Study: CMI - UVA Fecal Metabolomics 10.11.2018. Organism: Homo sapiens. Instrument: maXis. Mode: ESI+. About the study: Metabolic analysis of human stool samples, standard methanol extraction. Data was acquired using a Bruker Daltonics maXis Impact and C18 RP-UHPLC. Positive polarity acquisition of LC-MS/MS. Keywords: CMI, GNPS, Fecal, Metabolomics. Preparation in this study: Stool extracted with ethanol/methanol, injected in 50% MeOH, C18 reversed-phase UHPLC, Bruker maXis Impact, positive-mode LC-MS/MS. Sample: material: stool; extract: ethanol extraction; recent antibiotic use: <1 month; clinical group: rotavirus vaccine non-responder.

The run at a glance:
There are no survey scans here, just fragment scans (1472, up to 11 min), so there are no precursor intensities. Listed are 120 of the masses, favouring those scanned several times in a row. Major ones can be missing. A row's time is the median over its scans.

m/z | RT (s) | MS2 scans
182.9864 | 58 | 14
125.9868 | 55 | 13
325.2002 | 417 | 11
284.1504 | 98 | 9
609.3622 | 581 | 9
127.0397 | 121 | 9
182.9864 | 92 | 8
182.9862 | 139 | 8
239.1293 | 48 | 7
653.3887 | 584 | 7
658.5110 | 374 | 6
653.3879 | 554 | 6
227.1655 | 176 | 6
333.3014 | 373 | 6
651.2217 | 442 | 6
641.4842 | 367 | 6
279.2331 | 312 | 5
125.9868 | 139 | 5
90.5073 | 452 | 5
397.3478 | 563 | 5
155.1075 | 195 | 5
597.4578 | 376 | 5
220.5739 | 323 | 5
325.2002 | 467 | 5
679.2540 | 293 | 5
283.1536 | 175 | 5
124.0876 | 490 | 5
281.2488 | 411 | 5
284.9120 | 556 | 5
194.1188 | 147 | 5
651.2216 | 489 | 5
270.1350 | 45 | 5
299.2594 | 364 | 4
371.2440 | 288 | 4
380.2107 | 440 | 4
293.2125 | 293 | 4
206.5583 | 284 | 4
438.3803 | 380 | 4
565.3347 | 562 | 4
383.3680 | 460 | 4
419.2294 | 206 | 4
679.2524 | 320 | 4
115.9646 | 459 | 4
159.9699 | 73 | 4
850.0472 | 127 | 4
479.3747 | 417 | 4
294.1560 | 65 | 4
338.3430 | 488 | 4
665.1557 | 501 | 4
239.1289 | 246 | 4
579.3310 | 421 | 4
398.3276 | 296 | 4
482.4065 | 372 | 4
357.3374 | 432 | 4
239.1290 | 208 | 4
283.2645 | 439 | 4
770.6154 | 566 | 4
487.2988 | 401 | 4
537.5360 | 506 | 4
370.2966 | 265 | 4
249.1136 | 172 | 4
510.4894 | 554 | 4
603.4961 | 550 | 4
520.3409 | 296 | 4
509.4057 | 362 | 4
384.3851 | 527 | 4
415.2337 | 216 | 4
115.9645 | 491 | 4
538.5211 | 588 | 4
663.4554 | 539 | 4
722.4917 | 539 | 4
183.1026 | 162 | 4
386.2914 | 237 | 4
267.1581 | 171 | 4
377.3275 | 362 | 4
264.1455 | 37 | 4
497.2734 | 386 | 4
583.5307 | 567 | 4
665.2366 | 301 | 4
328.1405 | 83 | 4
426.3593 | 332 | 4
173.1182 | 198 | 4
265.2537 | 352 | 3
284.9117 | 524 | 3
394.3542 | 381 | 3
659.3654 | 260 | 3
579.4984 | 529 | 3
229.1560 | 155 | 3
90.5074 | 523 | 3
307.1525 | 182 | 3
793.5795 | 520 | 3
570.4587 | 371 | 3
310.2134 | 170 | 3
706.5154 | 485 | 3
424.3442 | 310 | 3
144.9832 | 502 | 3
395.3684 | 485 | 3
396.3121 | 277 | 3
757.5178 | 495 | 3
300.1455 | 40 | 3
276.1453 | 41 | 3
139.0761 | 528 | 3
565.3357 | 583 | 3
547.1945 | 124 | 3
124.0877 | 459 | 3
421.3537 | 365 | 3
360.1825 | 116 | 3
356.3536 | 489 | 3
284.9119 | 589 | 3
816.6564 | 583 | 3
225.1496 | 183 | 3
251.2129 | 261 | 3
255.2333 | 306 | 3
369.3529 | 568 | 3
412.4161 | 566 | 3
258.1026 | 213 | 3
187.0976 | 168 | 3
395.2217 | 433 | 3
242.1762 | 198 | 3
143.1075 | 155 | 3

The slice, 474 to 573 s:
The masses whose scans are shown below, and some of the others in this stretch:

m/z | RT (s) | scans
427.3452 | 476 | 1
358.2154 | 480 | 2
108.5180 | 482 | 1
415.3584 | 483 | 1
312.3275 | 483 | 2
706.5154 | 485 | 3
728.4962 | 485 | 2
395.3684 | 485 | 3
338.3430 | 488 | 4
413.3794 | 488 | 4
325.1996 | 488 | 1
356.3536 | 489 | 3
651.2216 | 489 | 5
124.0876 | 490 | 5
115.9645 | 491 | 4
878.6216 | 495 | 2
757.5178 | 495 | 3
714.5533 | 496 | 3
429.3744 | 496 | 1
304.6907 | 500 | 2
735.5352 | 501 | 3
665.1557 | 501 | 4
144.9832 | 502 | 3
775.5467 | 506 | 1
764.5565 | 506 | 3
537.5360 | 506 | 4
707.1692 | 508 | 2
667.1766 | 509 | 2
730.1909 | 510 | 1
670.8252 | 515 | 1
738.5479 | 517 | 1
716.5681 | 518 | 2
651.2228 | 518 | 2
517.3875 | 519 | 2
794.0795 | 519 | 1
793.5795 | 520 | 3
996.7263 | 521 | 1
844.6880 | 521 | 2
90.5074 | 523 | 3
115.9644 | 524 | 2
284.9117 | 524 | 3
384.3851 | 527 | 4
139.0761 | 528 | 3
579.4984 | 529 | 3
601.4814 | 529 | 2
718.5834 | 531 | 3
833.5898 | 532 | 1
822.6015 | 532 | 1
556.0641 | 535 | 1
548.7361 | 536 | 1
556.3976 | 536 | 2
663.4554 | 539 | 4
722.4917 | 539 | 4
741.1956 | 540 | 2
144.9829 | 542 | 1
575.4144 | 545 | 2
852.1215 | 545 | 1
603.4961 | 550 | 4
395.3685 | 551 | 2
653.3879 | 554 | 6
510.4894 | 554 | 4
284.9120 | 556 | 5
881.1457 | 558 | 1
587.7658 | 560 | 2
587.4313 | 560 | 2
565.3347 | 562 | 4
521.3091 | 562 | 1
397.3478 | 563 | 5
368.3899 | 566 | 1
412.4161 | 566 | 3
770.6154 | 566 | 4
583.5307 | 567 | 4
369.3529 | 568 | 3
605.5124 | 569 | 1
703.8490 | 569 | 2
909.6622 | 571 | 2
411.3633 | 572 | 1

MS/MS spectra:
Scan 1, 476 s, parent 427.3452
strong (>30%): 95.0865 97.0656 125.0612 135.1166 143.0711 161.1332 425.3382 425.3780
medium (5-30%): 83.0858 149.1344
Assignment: By mass alone: 161.1332 C12H17+, 125.0612 C7H9O2+, 95.0865 C7H11+, 83.0858 C6H11+. No formula scored well. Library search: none.

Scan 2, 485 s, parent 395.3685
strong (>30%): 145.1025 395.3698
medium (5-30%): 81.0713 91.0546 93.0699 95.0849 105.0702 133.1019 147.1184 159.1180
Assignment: C29H47+; most likely C29H50O2 as [M+H-2H2O]+. No structure assigned. Class: Steroids and steroid derivatives.
Peaks: 395.3698 precursor; 159.1180 C12H15+; 147.1184 C11H15+; 145.1025 C11H13+; 133.1019 C10H13+; 105.0702 C8H9+; 95.0849 C7H11+; 93.0699 C7H9+; 91.0546 C7H7+; 81.0713 C6H9+

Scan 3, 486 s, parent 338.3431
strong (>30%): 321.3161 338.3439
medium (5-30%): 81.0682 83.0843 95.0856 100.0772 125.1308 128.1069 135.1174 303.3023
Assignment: A weak lead: FA 22:1 amide, C22H43NO, [M+H]+.
Peaks: 338.3439 precursor; 321.3161 C22H41O+ (NH3 lost); 135.1174 C10H15+; 128.1069 C7H14NO+; 100.0772 C5H10NO+; 95.0856 C7H11+

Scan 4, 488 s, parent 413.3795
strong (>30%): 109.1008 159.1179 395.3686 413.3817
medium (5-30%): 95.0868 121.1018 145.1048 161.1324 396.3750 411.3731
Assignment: The ion is C29H49O+.

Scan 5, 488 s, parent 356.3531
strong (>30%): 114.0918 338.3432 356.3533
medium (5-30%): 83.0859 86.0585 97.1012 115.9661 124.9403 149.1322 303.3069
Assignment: Tentative composition C22H46NO2+.

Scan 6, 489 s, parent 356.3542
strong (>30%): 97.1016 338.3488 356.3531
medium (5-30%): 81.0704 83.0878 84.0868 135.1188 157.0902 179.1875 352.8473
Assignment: Tentative composition C22H46NO2+. Some main peaks are unassigned, so the spectrum may be mixed.

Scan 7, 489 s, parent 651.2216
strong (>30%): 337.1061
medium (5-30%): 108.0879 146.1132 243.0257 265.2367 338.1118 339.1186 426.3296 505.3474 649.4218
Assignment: Tentative composition C36H36NaO10+.

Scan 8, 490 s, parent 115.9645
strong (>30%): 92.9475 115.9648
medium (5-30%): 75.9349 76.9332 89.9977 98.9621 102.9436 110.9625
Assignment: Likely inorganic or metal-containing ion.

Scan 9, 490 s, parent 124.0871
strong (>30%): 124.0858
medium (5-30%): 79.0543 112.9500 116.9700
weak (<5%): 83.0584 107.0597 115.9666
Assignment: The ion is C6H10N3+. This scan alone may not settle the call.

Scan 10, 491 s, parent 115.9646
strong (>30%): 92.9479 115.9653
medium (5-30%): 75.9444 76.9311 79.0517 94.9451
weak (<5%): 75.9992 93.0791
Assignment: Likely inorganic or metal-containing ion.

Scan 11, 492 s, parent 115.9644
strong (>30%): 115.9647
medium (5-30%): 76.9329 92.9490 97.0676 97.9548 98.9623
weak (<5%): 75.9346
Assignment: Likely inorganic or metal-containing ion.

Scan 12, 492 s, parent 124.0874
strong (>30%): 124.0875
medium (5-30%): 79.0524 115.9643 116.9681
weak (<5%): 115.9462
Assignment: Tentative composition C6H10N3+.

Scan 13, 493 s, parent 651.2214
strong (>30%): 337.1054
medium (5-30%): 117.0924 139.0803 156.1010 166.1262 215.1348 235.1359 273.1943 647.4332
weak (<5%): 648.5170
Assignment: Tentative composition C36H36NaO10+.
Peaks: 117.0924 C6H13O2+

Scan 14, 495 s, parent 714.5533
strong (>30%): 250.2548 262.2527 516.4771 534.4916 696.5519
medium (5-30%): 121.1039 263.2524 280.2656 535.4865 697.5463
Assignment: A weak lead: HexCer 34:2;O3, C40H75NO9, [M+H]+.
Peaks: 535.4865 C38H63O+; 534.4916 C34H64NO3+; 516.4771 C34H62NO2+; 280.2656 C18H34NO+; 262.2527 C18H32N+; 250.2548 C17H32N+

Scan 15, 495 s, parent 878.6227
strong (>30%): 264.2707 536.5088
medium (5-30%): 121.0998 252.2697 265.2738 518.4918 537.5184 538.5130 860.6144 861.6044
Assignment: A weak lead: Hex2Cer 34:1;O3, C46H87NO14, [M+H]+. This scan alone may not settle the call.
Peaks: 860.6144 C46H86NO13+ (H2O lost); 536.5088 C34H66NO3+; 518.4918 C34H64NO2+; 264.2707 C18H34N+; 252.2697 C17H34N+

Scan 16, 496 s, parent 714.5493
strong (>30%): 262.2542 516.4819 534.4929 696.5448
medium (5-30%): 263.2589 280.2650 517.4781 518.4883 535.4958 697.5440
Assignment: A weak lead: HexCer 34:2;O3, C40H75NO9, [M+H]+.
Peaks: 696.5448 C40H74NO8+ (H2O lost); 534.4929 C34H64NO3+; 517.4781 C38H61+; 516.4819 C34H62NO2+; 280.2650 C18H34NO+; 262.2542 C18H32N+

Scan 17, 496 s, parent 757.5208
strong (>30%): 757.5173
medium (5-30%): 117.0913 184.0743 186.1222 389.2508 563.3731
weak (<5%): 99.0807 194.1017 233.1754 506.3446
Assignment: No formula scored well. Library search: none.

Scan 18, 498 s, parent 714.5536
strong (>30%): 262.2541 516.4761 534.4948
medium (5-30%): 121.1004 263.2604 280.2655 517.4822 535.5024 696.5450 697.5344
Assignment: A weak lead: HexCer 34:2;O3, C40H75NO9, [M+H]+.
Peaks: 696.5450 C40H74NO8+ (H2O lost); 280.2655 C18H34NO+; 262.2541 C18H32N+; 121.1004 C9H13+

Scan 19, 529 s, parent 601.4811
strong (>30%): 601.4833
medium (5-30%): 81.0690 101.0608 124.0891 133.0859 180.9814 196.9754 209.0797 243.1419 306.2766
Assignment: Tentative composition C36H66NaO5+. Another ion of the same compound would help confirm this.

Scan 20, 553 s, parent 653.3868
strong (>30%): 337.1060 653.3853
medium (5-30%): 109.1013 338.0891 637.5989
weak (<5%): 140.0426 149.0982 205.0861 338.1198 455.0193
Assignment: Tentative composition C35H57O11+. This scan alone may not settle the call.
Peaks: 653.3853 precursor; 337.1060 C20H17O5+; 205.0861 C12H13O3+; 109.1013 C8H13+

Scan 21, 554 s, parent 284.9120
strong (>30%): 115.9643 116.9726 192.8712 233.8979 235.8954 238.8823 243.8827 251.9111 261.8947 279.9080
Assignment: Likely inorganic or metal-containing ion. This scan alone may not settle the call.

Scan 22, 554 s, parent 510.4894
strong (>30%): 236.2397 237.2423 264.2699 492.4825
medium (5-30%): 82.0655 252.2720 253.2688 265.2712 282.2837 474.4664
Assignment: Probably Cer 32:1;O2, C32H63NO3, as [M+H]+.
Peaks: 492.4825 C32H62NO2+ (H2O lost); 474.4664 C32H60NO+ (2 H2O lost); 264.2699 C18H34N+; 236.2397 C16H30N+; 82.0655 C5H8N+

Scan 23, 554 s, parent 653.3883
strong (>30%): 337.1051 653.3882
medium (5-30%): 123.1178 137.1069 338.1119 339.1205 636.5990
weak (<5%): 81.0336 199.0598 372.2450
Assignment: Tentative composition C35H57O11+. This scan alone may not settle the call.

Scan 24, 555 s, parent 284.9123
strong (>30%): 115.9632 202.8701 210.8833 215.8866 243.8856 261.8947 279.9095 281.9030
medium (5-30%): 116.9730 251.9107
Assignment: Likely inorganic or metal-containing ion. This scan alone may not settle the call.

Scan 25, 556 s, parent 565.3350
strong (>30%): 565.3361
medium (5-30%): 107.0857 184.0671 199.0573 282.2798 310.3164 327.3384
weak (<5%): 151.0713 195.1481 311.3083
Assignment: By mass alone: 107.0857 C8H11+. No formula scored well. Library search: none.

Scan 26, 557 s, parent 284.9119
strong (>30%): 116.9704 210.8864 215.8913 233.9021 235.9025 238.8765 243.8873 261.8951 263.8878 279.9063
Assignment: Likely inorganic or metal-containing ion. This scan alone may not settle the call.

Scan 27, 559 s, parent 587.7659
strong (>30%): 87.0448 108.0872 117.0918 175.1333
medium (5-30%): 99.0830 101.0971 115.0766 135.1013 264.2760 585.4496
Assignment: By mass alone: 135.1013 C6H15O3+, 115.0766 C6H11O2+, 87.0448 C4H7O2+. No formula scored well. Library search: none.

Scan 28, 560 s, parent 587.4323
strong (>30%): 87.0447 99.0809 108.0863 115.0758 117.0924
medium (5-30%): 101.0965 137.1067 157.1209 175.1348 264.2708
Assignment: By mass alone: 117.0924 C6H13O2+, 87.0447 C4H7O2+. No formula scored well. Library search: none.

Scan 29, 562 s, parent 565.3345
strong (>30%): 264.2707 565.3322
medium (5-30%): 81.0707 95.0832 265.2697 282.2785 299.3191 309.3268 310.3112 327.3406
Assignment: By mass alone: 81.0707 C6H9+. No formula scored well. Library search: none.

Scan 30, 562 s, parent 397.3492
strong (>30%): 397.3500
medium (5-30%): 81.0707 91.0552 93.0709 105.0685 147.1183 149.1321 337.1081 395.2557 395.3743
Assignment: Tentative composition C28H45O+.

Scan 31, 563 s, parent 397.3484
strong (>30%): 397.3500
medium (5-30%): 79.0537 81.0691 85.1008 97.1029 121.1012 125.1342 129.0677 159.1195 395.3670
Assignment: Tentative composition C28H45O+.

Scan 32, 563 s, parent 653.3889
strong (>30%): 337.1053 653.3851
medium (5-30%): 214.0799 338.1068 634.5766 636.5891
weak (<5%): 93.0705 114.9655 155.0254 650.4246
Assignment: Tentative composition C35H57O11+. This scan alone may not settle the call.
Peaks: 653.3851 precursor; 337.1053 C20H17O5+; 93.0705 C7H9+

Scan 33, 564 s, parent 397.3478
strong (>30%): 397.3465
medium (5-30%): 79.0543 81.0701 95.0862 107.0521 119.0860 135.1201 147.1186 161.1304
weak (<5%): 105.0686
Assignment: Tentative composition C28H45O+.

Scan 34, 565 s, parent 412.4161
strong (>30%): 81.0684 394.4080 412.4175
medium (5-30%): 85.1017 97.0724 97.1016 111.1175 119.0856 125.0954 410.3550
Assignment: Tentative composition C26H54NO2+.

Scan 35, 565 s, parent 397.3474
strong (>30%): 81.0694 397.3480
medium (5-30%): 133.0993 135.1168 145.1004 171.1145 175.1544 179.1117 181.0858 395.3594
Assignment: Tentative composition C28H45O+.

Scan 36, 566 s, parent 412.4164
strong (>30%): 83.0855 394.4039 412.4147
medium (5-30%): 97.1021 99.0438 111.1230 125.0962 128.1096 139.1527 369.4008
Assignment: Tentative composition C26H54NO2+.

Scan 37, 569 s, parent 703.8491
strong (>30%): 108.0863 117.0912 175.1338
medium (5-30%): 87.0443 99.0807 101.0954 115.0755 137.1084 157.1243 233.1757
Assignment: By mass alone: 137.1084 C8H13N2+, 87.0443 C4H7O2+. No formula scored well. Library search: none.

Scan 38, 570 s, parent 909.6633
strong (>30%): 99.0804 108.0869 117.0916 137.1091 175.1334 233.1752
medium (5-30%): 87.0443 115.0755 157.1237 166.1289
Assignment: By mass alone: 157.1237 C9H17O2+, 137.1091 C8H13N2+, 87.0443 C4H7O2+. No formula scored well. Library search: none.

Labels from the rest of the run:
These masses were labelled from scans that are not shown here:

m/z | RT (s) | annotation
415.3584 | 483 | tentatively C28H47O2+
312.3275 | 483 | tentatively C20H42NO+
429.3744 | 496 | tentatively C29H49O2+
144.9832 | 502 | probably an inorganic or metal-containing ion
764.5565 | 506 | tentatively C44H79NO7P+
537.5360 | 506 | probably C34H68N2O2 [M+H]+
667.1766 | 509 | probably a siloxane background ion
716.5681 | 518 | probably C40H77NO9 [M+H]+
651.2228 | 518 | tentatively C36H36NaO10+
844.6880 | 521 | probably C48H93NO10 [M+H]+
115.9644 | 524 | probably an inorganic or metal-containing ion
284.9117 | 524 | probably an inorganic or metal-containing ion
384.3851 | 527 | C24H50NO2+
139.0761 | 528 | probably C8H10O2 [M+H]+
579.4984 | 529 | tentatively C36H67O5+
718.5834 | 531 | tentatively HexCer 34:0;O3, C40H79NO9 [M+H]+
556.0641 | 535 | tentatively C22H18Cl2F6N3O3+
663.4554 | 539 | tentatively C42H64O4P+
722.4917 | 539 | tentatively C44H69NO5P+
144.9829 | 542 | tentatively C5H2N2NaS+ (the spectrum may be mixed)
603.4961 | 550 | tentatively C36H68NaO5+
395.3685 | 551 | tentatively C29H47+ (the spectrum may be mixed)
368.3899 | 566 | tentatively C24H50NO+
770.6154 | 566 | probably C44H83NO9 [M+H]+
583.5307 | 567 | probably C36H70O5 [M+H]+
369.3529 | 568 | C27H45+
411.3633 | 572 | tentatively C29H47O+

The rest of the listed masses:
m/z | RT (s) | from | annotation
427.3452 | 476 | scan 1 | no label
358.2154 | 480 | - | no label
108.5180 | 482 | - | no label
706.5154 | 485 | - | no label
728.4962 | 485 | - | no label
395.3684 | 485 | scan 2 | probably C29H50O2 [M+H-2H2O]+
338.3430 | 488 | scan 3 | tentatively FA 22:1 amide, C22H43NO [M+H]+, usually a lab contaminant
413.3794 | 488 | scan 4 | probably C29H49O+
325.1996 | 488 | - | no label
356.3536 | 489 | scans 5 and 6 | tentatively C22H46NO2+
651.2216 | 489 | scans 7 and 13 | tentatively C36H36NaO10+
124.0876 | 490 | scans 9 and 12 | probably C6H10N3+
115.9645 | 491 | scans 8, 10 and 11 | probably an inorganic or metal-containing ion
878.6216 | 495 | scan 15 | tentatively Hex2Cer 34:1;O3, C46H87NO14 [M+H]+
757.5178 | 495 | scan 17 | no label
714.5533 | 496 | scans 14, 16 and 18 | tentatively HexCer 34:2;O3, C40H75NO9 [M+H]+
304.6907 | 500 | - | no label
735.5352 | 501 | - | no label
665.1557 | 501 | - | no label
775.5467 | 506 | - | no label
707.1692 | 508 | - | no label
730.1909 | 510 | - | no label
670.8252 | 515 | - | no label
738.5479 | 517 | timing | probably [M+Na]+ of the molecule that gives 716.5681 (C40H77NO9)
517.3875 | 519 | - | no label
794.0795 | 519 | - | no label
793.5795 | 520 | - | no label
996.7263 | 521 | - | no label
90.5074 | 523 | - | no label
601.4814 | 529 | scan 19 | tentatively C36H66NaO5+
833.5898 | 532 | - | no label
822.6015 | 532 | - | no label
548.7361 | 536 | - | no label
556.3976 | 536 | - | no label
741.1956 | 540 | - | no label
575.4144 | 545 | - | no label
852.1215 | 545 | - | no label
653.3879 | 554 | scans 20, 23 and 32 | tentatively C35H57O11+
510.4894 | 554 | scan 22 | likely Cer 32:1;O2, C32H63NO3 [M+H]+
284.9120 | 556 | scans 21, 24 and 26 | probably an inorganic or metal-containing ion
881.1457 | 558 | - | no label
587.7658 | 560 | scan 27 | no label
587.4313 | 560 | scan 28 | no label
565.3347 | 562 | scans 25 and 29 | no label
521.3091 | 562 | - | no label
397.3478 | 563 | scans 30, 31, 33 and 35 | tentatively C28H45O+
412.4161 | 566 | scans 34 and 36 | tentatively C26H54NO2+
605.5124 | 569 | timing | probably [M+Na]+ of the molecule that gives 583.5307 (C36H70O5)
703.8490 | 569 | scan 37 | no label
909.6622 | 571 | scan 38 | no label

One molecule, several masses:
- At 518 s, 2 masses probably come from one molecule, C40H77NO9: 716.5681 [M+H]+ and 738.5479 [M+Na]+.
- At 567 s, 2 masses probably come from one molecule, C36H70O5: 583.5307 [M+H]+ and 605.5124 [M+Na]+.